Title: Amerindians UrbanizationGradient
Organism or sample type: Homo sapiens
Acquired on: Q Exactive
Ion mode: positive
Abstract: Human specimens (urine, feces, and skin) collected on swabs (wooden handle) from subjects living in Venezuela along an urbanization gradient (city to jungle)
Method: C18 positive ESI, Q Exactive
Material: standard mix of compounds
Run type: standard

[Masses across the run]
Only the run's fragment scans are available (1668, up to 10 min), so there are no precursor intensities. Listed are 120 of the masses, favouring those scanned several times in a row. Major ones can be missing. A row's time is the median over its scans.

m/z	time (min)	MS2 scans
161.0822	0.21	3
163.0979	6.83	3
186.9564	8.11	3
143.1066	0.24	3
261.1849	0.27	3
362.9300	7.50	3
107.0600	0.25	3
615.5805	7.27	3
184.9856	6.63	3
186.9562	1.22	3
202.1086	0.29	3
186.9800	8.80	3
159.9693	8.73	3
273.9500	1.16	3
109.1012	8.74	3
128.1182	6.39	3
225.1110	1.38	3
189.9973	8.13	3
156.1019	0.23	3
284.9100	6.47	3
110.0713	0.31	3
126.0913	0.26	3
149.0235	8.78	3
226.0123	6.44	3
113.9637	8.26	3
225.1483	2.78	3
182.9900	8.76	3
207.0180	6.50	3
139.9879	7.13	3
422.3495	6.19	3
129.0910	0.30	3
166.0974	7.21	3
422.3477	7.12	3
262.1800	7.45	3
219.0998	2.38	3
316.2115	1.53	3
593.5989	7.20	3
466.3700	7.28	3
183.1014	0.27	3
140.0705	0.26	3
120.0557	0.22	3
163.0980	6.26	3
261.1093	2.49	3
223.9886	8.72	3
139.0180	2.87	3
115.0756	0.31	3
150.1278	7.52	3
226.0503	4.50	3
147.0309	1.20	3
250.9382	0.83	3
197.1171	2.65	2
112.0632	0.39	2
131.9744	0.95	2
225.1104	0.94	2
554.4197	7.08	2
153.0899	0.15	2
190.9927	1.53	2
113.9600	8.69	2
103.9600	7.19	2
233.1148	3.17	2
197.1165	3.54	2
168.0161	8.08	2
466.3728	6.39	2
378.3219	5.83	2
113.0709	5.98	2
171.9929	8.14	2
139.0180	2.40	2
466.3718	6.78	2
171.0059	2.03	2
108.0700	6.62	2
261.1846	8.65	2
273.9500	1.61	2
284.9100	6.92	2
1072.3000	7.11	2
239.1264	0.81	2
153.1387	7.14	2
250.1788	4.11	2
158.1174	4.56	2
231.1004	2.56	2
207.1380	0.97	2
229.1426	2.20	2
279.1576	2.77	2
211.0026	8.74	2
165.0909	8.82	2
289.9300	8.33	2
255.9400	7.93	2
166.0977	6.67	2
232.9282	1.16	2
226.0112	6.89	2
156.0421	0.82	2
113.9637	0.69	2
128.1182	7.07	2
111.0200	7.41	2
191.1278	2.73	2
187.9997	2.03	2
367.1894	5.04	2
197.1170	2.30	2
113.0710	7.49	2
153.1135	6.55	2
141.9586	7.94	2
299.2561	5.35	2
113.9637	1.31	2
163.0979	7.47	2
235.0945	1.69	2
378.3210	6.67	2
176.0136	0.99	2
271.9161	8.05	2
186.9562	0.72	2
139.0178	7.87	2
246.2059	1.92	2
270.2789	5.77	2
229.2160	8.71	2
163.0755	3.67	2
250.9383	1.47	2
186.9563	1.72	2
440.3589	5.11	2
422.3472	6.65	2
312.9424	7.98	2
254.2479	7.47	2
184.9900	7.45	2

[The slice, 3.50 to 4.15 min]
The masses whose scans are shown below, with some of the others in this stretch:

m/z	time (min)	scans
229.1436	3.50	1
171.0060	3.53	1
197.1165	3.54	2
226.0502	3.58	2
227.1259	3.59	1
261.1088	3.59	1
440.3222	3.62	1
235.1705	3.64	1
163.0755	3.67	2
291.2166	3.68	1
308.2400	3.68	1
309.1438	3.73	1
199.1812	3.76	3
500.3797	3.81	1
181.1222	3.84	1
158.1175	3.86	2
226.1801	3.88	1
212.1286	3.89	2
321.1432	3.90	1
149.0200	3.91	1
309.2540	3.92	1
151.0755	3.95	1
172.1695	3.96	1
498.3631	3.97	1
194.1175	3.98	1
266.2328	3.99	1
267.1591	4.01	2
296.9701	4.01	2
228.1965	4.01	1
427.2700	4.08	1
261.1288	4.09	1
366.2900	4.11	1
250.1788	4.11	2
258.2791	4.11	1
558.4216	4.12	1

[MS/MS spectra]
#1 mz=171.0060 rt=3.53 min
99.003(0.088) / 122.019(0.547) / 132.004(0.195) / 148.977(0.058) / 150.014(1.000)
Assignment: Ion formula probably C8H4NaO3+. This ion alone may not settle the call. Some main peaks are unassigned, so the spectrum may be mixed.

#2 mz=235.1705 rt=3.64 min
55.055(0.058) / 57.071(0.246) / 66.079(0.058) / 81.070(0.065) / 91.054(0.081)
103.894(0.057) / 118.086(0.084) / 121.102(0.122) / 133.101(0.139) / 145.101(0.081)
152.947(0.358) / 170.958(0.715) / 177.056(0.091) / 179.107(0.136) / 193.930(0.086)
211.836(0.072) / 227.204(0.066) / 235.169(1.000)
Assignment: Ion formula probably C15H23O2+. This scan alone may not settle the call.

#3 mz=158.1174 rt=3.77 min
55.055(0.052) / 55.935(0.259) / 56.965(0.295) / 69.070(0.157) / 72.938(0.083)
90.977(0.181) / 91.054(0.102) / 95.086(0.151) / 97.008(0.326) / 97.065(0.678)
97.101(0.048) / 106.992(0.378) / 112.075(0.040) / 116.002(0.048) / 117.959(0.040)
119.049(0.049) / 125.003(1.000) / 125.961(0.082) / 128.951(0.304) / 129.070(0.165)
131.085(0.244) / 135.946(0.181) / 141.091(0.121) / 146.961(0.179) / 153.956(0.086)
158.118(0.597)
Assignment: Ion formula probably C8H16NO2+. This scan alone may not settle the call. Some main peaks are unassigned, so the spectrum may be mixed.

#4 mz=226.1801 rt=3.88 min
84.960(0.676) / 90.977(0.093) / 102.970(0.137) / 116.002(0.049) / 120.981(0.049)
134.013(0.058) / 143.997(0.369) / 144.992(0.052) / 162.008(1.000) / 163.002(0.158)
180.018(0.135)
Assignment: Ion formula probably C13H24NO2+. This scan alone may not settle the call. Some main peaks are unassigned, so the spectrum may be mixed.

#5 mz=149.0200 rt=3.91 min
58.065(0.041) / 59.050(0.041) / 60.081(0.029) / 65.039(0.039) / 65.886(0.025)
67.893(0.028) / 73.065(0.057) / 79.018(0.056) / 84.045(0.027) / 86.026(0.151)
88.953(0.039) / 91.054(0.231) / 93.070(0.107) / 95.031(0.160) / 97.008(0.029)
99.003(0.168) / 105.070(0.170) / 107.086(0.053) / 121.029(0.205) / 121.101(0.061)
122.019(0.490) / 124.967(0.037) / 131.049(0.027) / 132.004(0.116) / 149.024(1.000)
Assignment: Small ions: 65.039 C5H5+. No confident formula. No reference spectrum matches.

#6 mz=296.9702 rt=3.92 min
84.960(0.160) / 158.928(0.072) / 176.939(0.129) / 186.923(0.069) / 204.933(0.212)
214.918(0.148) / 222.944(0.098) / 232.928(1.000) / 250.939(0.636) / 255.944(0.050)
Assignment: Reads as inorganic or metal-containing ion. Estimated probability 0.80.

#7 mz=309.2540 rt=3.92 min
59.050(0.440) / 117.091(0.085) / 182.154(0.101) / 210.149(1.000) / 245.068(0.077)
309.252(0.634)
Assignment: Formula candidates: C18H33N2O2+ 0.64. The first would be C18H32N2O2 as [M+H]+. Under C18H33N2O2+: peaks explained: 210.149 C12H20NO2+, 182.154 C11H20NO+, 117.091 C6H13O2+, 59.050 C3H7O+. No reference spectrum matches.

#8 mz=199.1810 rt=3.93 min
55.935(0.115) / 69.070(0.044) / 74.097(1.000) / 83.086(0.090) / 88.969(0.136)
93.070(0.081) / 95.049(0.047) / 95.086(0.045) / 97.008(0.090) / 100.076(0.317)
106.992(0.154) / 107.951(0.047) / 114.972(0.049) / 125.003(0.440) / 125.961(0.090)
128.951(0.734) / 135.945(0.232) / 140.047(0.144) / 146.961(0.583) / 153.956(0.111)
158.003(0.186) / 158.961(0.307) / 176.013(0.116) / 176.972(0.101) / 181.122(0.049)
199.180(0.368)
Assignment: Ion formula probably C11H23N2O+. This scan alone may not settle the call. Some main peaks are unassigned, so the spectrum may be mixed.

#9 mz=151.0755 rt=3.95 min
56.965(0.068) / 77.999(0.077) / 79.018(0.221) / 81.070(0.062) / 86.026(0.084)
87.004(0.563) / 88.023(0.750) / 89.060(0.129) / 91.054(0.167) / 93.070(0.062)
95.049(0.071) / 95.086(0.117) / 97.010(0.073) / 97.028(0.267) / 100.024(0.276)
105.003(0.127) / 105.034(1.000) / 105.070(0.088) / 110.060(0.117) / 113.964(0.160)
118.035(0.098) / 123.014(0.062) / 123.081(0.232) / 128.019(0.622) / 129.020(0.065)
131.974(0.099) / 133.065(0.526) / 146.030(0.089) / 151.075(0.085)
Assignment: Ion C9H11O2+, likely [M+H]+ of C9H10O2; structure open.

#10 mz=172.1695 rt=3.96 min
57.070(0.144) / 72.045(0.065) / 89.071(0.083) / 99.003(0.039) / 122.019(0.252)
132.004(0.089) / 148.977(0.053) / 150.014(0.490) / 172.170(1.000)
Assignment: Ion C10H22NO+, likely [M+H]+ of C10H21NO; structure open.

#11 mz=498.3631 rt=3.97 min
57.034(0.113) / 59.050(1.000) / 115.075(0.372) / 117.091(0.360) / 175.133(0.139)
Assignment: Ion C24H52NO9+, likely [M+NH4]+ of C24H48O9; structure open. Estimated probability 0.88. Class: Organooxygen compounds.
Assigned peaks: 175.133 C9H19O3+; 117.091 C6H13O2+; 115.075 C6H11O2+; 59.050 C3H7O+; 57.034 C3H5O+

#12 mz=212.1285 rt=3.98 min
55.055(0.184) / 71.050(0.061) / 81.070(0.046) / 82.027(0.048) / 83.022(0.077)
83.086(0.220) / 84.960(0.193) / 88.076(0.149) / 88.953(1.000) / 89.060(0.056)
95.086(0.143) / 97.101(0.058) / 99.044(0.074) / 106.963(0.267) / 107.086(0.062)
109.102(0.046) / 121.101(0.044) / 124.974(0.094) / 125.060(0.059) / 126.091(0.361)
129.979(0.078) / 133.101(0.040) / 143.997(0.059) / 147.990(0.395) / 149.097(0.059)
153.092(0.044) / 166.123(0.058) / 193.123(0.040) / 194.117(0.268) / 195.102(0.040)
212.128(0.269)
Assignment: Ion formula probably C11H18NO3+. Some main peaks are unassigned, so the spectrum may be mixed.

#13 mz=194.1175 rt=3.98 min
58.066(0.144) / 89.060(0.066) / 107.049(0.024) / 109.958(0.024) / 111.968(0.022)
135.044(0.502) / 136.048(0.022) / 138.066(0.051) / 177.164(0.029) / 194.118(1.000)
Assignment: Tentatively (4-carboxyphenyl)methyl-trimethylazanium, C[N+](C)(C)Cc1ccc(C(=O)O)cc1 (C11H16NO2, [M]+). Estimated probability 0.55.
Possible structures for C11H16NO2 [M]+ (probability): (4-carboxyphenyl)methyl-trimethylazanium, C[N+](C)(C)Cc1ccc(C(=O)O)cc1 55%; (3-carboxyphenyl)methyl-trimethylazanium, C[N+](C)(C)Cc1cccc(C(=O)O)c1 6%; none of these 39%
Assigned peaks: 194.118 C11H16NO2+ (precursor); 135.044 C8H7O2+; 107.049 C7H7O+; 58.066 C3H8N+

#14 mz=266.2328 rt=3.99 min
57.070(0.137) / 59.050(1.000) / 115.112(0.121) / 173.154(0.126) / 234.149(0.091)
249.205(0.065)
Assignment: [M+NH4]+ of C13H28O4; a weak lead is Tri(propylene glycol) butyl ether, CCCCOCC(C)OCC(C)OCC(C)O or something close to it. Estimated probability 0.56. Class: Organooxygen compounds.
Possible structures for C13H28O4 [M+NH4]+ (probability): Tri(propylene glycol) butyl ether, CCCCOCC(C)OCC(C)OCC(C)O 37%; 3-[3-(3-butoxypropoxy)propoxy]propan-1-ol, CCCCOCCCOCCCOCCCO 14%; none of these 49%
Assigned peaks: 249.205 C13H29O4+; 173.154 C10H21O2+; 115.112 C7H15O+; 59.050 C3H7O+; 57.070 C4H9+

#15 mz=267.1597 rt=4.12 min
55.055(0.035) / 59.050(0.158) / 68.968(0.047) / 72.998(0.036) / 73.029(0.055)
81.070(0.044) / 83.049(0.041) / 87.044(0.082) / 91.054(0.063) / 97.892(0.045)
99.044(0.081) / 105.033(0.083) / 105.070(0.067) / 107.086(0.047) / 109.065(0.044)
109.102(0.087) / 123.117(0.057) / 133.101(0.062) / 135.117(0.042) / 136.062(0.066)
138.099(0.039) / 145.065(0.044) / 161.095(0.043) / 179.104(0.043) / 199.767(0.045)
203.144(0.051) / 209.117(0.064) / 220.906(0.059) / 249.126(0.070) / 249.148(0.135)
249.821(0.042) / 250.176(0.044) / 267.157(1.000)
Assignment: Ion C15H23O4+, likely [M+H]+ of C15H22O4; structure open. Estimated probability 0.84.
Possible structures for C15H22O4 [M+H]+ (probability): CC1=COC2OC3(C)CCC4C(C)CCC1C24OO3 6%; CC1(C(=O)O)COC2(OC1)C1CC3CC(C1)CC2C3 4%; CC1CCCC23OC2C2(O)OOC(C)(C)C2=CC13C 3%; Deoxyartemisinin, CC1CCC2C(C)C(=O)OC3OC4(C)CCC1C32O4 3%; none of these 84%
Assigned peaks: 267.157 C15H23O4+ (precursor); 249.148 C15H21O3+; 209.117 C12H17O3+; 203.144 C14H19O+; 161.095 C11H13O+; 145.065 C10H9O+; 135.117 C10H15+; 133.101 C10H13+; 123.117 C9H15+; 109.102 C8H13+; 109.065 C7H9O+; 107.086 C8H11+; 105.070 C8H9+; 105.033 C7H5O+; 99.044 C5H7O2+; 91.054 C7H7+; 87.044 C4H7O2+; 83.049 C5H7O+; 81.070 C6H9+; 73.029 C3H5O2+; 59.050 C3H7O+; 55.055 C4H7+

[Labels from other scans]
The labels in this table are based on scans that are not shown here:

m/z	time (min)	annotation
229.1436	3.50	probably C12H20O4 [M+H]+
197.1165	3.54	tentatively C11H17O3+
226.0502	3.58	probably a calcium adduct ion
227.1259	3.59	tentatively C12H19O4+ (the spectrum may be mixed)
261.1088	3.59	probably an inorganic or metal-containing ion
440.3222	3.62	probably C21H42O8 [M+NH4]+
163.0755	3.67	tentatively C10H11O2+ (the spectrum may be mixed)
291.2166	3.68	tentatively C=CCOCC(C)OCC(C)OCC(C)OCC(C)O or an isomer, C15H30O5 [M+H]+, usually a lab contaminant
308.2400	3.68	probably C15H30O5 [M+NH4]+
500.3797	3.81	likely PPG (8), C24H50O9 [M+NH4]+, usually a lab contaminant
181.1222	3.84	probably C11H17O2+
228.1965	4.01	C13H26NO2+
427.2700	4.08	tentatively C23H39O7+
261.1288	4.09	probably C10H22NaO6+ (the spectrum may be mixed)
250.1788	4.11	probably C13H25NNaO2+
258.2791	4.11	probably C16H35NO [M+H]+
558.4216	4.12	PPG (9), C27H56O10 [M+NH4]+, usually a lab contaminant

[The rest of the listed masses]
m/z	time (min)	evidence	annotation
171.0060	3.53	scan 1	tentatively C8H4NaO3+ (the spectrum may be mixed)
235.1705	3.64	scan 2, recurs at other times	tentatively C15H23O2+ (perhaps background, or a peak's tail)
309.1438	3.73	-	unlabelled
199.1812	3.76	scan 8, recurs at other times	tentatively C11H23N2O+ (the spectrum may be mixed) (perhaps background, or a peak's tail)
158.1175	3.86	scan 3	tentatively C8H16NO2+ (the spectrum may be mixed)
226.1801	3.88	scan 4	tentatively C13H24NO2+ (the spectrum may be mixed)
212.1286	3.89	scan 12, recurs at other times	tentatively C11H18NO3+ (the spectrum may be mixed) (perhaps background, or a peak's tail)
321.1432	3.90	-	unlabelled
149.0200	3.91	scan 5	unlabelled
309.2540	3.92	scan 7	unlabelled
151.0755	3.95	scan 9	probably C9H10O2 [M+H]+
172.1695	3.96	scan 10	probably C10H21NO [M+H]+
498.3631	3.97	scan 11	probably C24H48O9 [M+NH4]+
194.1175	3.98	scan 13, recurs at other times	tentatively (4-carboxyphenyl)methyl-trimethylazanium, C11H16NO2 [M]+, usually a lab contaminant (perhaps background, or a peak's tail)
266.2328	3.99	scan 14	tentatively Tri(propylene glycol) butyl ether or an isomer, C13H28O4 [M+NH4]+, usually a lab contaminant
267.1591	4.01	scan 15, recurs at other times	probably C15H22O4 [M+H]+ (perhaps background, or a peak's tail)
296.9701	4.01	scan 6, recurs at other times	probably an inorganic or metal-containing ion (perhaps background, or a peak's tail)
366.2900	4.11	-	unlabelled